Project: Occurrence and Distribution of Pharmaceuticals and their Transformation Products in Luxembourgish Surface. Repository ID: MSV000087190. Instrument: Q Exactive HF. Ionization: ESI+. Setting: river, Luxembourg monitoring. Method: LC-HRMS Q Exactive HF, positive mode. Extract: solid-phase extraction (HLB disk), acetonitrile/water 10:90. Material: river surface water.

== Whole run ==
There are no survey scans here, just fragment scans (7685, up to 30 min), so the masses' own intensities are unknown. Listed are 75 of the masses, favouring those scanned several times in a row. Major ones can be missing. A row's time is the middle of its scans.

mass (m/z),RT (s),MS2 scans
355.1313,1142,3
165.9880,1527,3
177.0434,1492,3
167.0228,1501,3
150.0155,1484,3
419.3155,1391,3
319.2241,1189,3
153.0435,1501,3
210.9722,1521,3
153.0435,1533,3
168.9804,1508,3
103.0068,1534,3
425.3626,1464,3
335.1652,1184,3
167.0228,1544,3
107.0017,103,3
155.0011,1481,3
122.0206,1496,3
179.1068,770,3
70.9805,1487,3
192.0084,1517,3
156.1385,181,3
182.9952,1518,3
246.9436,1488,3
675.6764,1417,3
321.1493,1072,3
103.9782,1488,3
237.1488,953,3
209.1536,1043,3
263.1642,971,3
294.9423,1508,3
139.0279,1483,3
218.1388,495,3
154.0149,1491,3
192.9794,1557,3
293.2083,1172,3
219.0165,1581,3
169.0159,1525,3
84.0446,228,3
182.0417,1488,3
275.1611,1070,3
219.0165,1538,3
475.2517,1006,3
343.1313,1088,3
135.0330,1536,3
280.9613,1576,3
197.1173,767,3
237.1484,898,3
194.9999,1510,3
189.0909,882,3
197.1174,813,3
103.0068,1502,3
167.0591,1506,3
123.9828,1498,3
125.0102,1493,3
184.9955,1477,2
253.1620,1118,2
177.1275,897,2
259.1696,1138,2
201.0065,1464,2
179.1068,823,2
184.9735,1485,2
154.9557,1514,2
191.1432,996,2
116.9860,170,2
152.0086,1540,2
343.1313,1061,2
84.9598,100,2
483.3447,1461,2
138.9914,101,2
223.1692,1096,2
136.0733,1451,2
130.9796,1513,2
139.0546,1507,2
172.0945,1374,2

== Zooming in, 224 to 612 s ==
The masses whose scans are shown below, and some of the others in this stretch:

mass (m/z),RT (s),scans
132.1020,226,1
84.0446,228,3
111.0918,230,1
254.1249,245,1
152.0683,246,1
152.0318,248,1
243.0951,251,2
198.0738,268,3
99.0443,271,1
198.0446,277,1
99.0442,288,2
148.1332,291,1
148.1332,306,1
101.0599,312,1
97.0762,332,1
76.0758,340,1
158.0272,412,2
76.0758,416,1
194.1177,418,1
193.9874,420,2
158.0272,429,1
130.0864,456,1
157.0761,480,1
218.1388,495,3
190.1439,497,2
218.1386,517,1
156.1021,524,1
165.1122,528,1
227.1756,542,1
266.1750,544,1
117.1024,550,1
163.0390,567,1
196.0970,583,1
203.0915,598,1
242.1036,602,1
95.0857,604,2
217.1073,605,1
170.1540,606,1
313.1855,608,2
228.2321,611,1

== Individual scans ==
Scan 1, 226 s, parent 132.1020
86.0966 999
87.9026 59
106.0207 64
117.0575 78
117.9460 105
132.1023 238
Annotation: Likely formula C6H13NO2 ([M+H]+, ion C6H14NO2+). Confidence 0.97. Class: Carboxylic acids and derivatives.
Fragment ions:
- 86.0966 C5H12N+ loss of CH2O2
- 132.1023 C6H14NO2+ (precursor)

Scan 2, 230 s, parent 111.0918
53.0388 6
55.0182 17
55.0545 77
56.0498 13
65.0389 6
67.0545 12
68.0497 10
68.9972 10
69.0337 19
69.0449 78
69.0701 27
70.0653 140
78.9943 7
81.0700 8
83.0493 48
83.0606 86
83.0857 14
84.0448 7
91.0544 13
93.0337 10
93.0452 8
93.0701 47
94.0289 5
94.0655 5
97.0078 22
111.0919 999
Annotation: Composition C6H11N2+; not identified further. Confidence 1.00.
Fragment ions:
- 53.0388 C4H5+ loss of C2H6N2
- 55.0545 C4H7+ loss of C2H4N2
- 56.0498 C3H6N+ loss of C3H5N
- 65.0389 C5H5+ loss of CH6N2
- 67.0545 C5H7+ loss of CH4N2
- 68.0497 C4H6N+ loss of C2H5N
- 69.0449 C3H5N2+ loss of C3H6
- 69.0701 C5H9+ loss of CH2N2
- 70.0653 C4H8N+ loss of C2H3N
- 83.0606 C4H7N2+ loss of C2H4
- 111.0919 C6H11N2+ (precursor)

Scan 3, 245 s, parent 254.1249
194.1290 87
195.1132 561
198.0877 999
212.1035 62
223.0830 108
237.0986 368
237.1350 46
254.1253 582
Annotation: Likely formula C10H15N5O3 ([M+H]+, ion C10H16N5O3+). Confidence 0.88.
Fragment ions:
- 198.0877 C8H12N3O3+ loss of C2H4N2
- 212.1035 C9H14N3O3+ loss of CH2N2
- 223.0830 C9H11N4O3+ loss of CH5N
- 237.0986 C10H13N4O3+ loss of NH3
- 254.1253 C10H16N5O3+ (precursor)

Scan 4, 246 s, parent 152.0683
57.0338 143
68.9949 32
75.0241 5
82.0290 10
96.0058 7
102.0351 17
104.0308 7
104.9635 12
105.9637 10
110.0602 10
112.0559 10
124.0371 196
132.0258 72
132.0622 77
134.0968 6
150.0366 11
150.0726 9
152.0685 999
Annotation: Composition C6H11NNaO2+; not identified further. This ion alone may not settle the call. Confidence 0.90.
Fragment ions:
- 57.0338 C3H5O+ loss of C3H6NNaO
- 68.9949 CH2NaO2+ loss of C5H9N
- 82.0290 C4H4NO+
- 110.0602 C6H8NO+
- 124.0371 C4H7NNaO2+ loss of C2H4
- 152.0685 C6H11NNaO2+ (precursor)

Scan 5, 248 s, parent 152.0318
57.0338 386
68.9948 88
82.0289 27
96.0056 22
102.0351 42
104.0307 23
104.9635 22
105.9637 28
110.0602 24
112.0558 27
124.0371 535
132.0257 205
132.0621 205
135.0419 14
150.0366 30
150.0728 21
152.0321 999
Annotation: Composition C5H7NNaO3+; not identified further. This ion alone may not settle the call. Confidence 0.92.
Fragment ions:
- 57.0338 C3H5O+ loss of C2H2NNaO2
- 68.9948 CH2NaO2+ loss of C4H5NO
- 82.0289 C4H4NO+ loss of CH3NaO2
- 96.0056 C2H3NNaO2+ loss of C3H4O
- 124.0371 C4H7NNaO2+ loss of CO
- 152.0321 C5H7NNaO3+ (precursor)

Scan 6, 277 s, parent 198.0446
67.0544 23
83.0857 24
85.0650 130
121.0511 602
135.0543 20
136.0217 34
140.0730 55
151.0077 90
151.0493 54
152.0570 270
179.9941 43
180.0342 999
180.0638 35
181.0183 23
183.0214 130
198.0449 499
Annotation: Likely formula C6H7N5OS ([M+H]+, ion C6H8N5OS+). Confidence 0.96. Class: Imidazopyrimidines.
Fragment ions:
- 121.0511 C5H5N4+ loss of CH3NOS
- 151.0077 C5H3N4S+ loss of CH5NO
- 152.0570 C5H6N5O+ loss of CH2S
- 180.0342 C6H6N5S+ loss of H2O
- 183.0214 C5H5N5OS+•
- 198.0449 C6H8N5OS+ (precursor)
Possible structures for C6H7N5OS [M+H]+ (probability):
- 9% 2-methylsulfinyl-7H-purin-6-amine, CS(=O)c1nc(N)c2[nH]cnc2n1
- 3% C[S+]([O-])c1nc(N)nc2[nH]cnc12 (in silico)
- 88% something else

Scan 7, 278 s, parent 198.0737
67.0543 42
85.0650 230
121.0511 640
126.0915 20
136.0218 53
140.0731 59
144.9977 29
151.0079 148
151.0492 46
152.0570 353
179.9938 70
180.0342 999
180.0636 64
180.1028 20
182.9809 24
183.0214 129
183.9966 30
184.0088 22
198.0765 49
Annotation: Composition C7H13NNaO4+; not identified further. This ion alone may not settle the call.

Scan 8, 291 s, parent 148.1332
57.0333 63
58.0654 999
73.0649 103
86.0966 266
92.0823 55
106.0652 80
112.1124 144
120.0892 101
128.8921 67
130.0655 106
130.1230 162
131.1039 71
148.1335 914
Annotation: Likely formula C7H17NO2 ([M+H]+, ion C7H18NO2+). Confidence 0.86.
Fragment ions:
- 57.0333 C3H5O+
- 58.0654 C3H8N+ loss of C4H10O2
- 73.0649 C4H9O+ loss of C3H9NO
- 86.0966 C5H12N+ loss of C2H6O2
- 112.1124 C7H14N+ loss of 2 H2O
- 130.1230 C7H16NO+ loss of H2O
- 148.1335 C7H18NO2+ (precursor)
Possible structures for C7H17NO2 [M+H]+ (probability):
- 10% 3-(3-hydroxypropylamino)butan-2-ol, CC(O)C(C)NCCCO
- 90% something else

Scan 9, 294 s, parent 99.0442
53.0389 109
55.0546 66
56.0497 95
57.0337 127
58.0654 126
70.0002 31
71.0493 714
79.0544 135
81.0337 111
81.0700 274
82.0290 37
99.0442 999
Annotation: Composition C5H7O2+; not identified further. Confidence 1.00.
Fragment ions:
- 53.0389 C4H5+ loss of CH2O2
- 55.0546 C4H7+ loss of CO2
- 57.0337 C3H5O+ loss of C2H2O
- 71.0493 C4H7O+ loss of CO
- 81.0337 C5H5O+ loss of H2O
- 99.0442 C5H7O2+ (precursor)

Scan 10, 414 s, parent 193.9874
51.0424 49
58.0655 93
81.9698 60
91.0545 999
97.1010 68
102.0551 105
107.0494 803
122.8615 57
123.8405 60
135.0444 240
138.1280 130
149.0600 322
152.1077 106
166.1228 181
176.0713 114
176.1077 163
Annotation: No confident formula. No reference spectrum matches.

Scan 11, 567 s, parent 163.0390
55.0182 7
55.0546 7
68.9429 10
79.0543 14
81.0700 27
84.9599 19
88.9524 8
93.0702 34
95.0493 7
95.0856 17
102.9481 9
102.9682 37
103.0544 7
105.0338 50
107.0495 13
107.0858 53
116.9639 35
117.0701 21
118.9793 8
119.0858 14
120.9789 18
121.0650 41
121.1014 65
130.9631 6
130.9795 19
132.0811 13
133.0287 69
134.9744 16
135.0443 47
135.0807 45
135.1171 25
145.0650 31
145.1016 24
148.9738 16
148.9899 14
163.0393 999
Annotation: Composition C9H7O3+; not identified further.

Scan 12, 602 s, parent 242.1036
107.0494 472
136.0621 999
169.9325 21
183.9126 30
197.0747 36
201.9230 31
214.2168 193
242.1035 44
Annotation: Candidate ion formulas, none certain: C12H12N5O+ 0.70. The first would be C12H11N5O as [M+H]+. Assuming C12H12N5O+: assigned ions: 136.0621 C5H6N5+, 107.0494 C7H7O+. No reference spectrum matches.

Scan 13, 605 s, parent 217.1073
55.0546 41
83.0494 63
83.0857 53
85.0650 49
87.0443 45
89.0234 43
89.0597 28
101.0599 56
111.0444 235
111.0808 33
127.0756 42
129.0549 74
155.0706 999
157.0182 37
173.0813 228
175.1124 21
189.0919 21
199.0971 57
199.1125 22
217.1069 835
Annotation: Composition C10H17O5+; not identified further. Confidence 0.99.
Fragment ions:
- 55.0546 C4H7+
- 83.0494 C5H7O+
- 83.0857 C6H11+
- 85.0650 C5H9O+
- 87.0443 C4H7O2+
- 89.0234 C3H5O3+
- 101.0599 C5H9O2+
- 111.0444 C6H7O2+
- 127.0756 C7H11O2+ loss of C3H6O3
- 129.0549 C6H9O3+ loss of C4H8O2
- 155.0706 C8H11O3+ loss of C2H6O2
- 173.0813 C8H13O4+ loss of C2H4O
- 199.0971 C10H15O4+ loss of H2O
- 217.1069 C10H17O5+ (precursor)

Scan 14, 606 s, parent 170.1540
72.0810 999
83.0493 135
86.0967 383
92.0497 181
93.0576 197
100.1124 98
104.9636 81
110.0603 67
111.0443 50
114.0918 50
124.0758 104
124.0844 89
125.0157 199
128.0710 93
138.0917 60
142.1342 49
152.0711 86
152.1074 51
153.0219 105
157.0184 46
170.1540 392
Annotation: Composition C10H20NO+; not identified further. Confidence 1.00.
Fragment ions:
- 72.0810 C4H10N+ loss of C6H10O
- 83.0493 C5H7O+ loss of C5H13N
- 86.0967 C5H12N+ loss of C5H8O
- 100.1124 C6H14N+ loss of C4H6O
- 114.0918 C6H12NO+ loss of C4H8
- 170.1540 C10H20NO+ (precursor)
Possible structures for C10H19NO [M+H]+ (probability):
- 5% CC=C(C)C(=O)NCC(C)CC (in silico)
- 4% 3-methyl-N-(3-methylbutyl)but-2-enamide, CC(C)=CC(=O)NCCC(C)C
- 4% CCC(C)CNC(=O)C=C(C)C (in silico)
- 87% something else

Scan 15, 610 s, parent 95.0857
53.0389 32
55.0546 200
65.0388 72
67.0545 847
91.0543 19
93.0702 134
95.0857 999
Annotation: Composition C7H11+; not identified further. May be an in-source fragment. Confidence 1.00.
Fragment ions:
- 55.0546 C4H7+ loss of C3H4
- 65.0388 C5H5+ loss of C2H6
- 67.0545 C5H7+ loss of C2H4
- 95.0857 C7H11+ (precursor)

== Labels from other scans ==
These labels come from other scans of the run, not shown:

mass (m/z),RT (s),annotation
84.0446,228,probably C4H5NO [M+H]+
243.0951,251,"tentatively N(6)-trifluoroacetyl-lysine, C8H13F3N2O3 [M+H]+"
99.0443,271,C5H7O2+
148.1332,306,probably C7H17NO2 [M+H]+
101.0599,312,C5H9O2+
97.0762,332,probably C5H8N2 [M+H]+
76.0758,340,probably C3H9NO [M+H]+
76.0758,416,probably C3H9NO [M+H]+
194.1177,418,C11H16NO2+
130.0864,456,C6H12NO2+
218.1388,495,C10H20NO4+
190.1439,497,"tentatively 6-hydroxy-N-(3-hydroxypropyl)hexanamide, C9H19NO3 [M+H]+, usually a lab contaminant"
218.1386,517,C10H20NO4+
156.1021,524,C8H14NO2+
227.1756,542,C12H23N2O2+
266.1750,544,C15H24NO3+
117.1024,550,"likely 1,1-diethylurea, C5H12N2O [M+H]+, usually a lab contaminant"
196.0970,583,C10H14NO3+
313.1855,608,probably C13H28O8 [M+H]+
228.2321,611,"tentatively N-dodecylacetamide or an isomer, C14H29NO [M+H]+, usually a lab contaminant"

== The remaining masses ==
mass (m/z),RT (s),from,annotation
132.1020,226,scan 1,probably C6H13NO2 [M+H]+
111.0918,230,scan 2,C6H11N2+
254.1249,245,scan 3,probably C10H15N5O3 [M+H]+
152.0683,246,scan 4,probably C6H11NNaO2+
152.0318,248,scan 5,probably C5H7NNaO3+
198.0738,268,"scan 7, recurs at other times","probably C7H13NNaO4+ (perhaps background, or a peak's tail)"
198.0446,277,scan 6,probably C6H7N5OS [M+H]+
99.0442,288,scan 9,C5H7O2+
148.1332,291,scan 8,probably C7H17NO2 [M+H]+
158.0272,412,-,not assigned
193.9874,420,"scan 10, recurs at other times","not assigned (perhaps background, or a peak's tail)"
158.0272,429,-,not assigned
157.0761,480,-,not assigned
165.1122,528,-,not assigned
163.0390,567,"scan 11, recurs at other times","probably C9H7O3+ (perhaps background, or a peak's tail)"
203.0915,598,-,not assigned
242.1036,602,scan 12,not assigned
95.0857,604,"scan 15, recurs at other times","C7H11+ (perhaps background, or a peak's tail)"
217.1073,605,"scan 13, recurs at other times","C10H17O5+ (perhaps background, or a peak's tail)"
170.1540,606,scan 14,C10H20NO+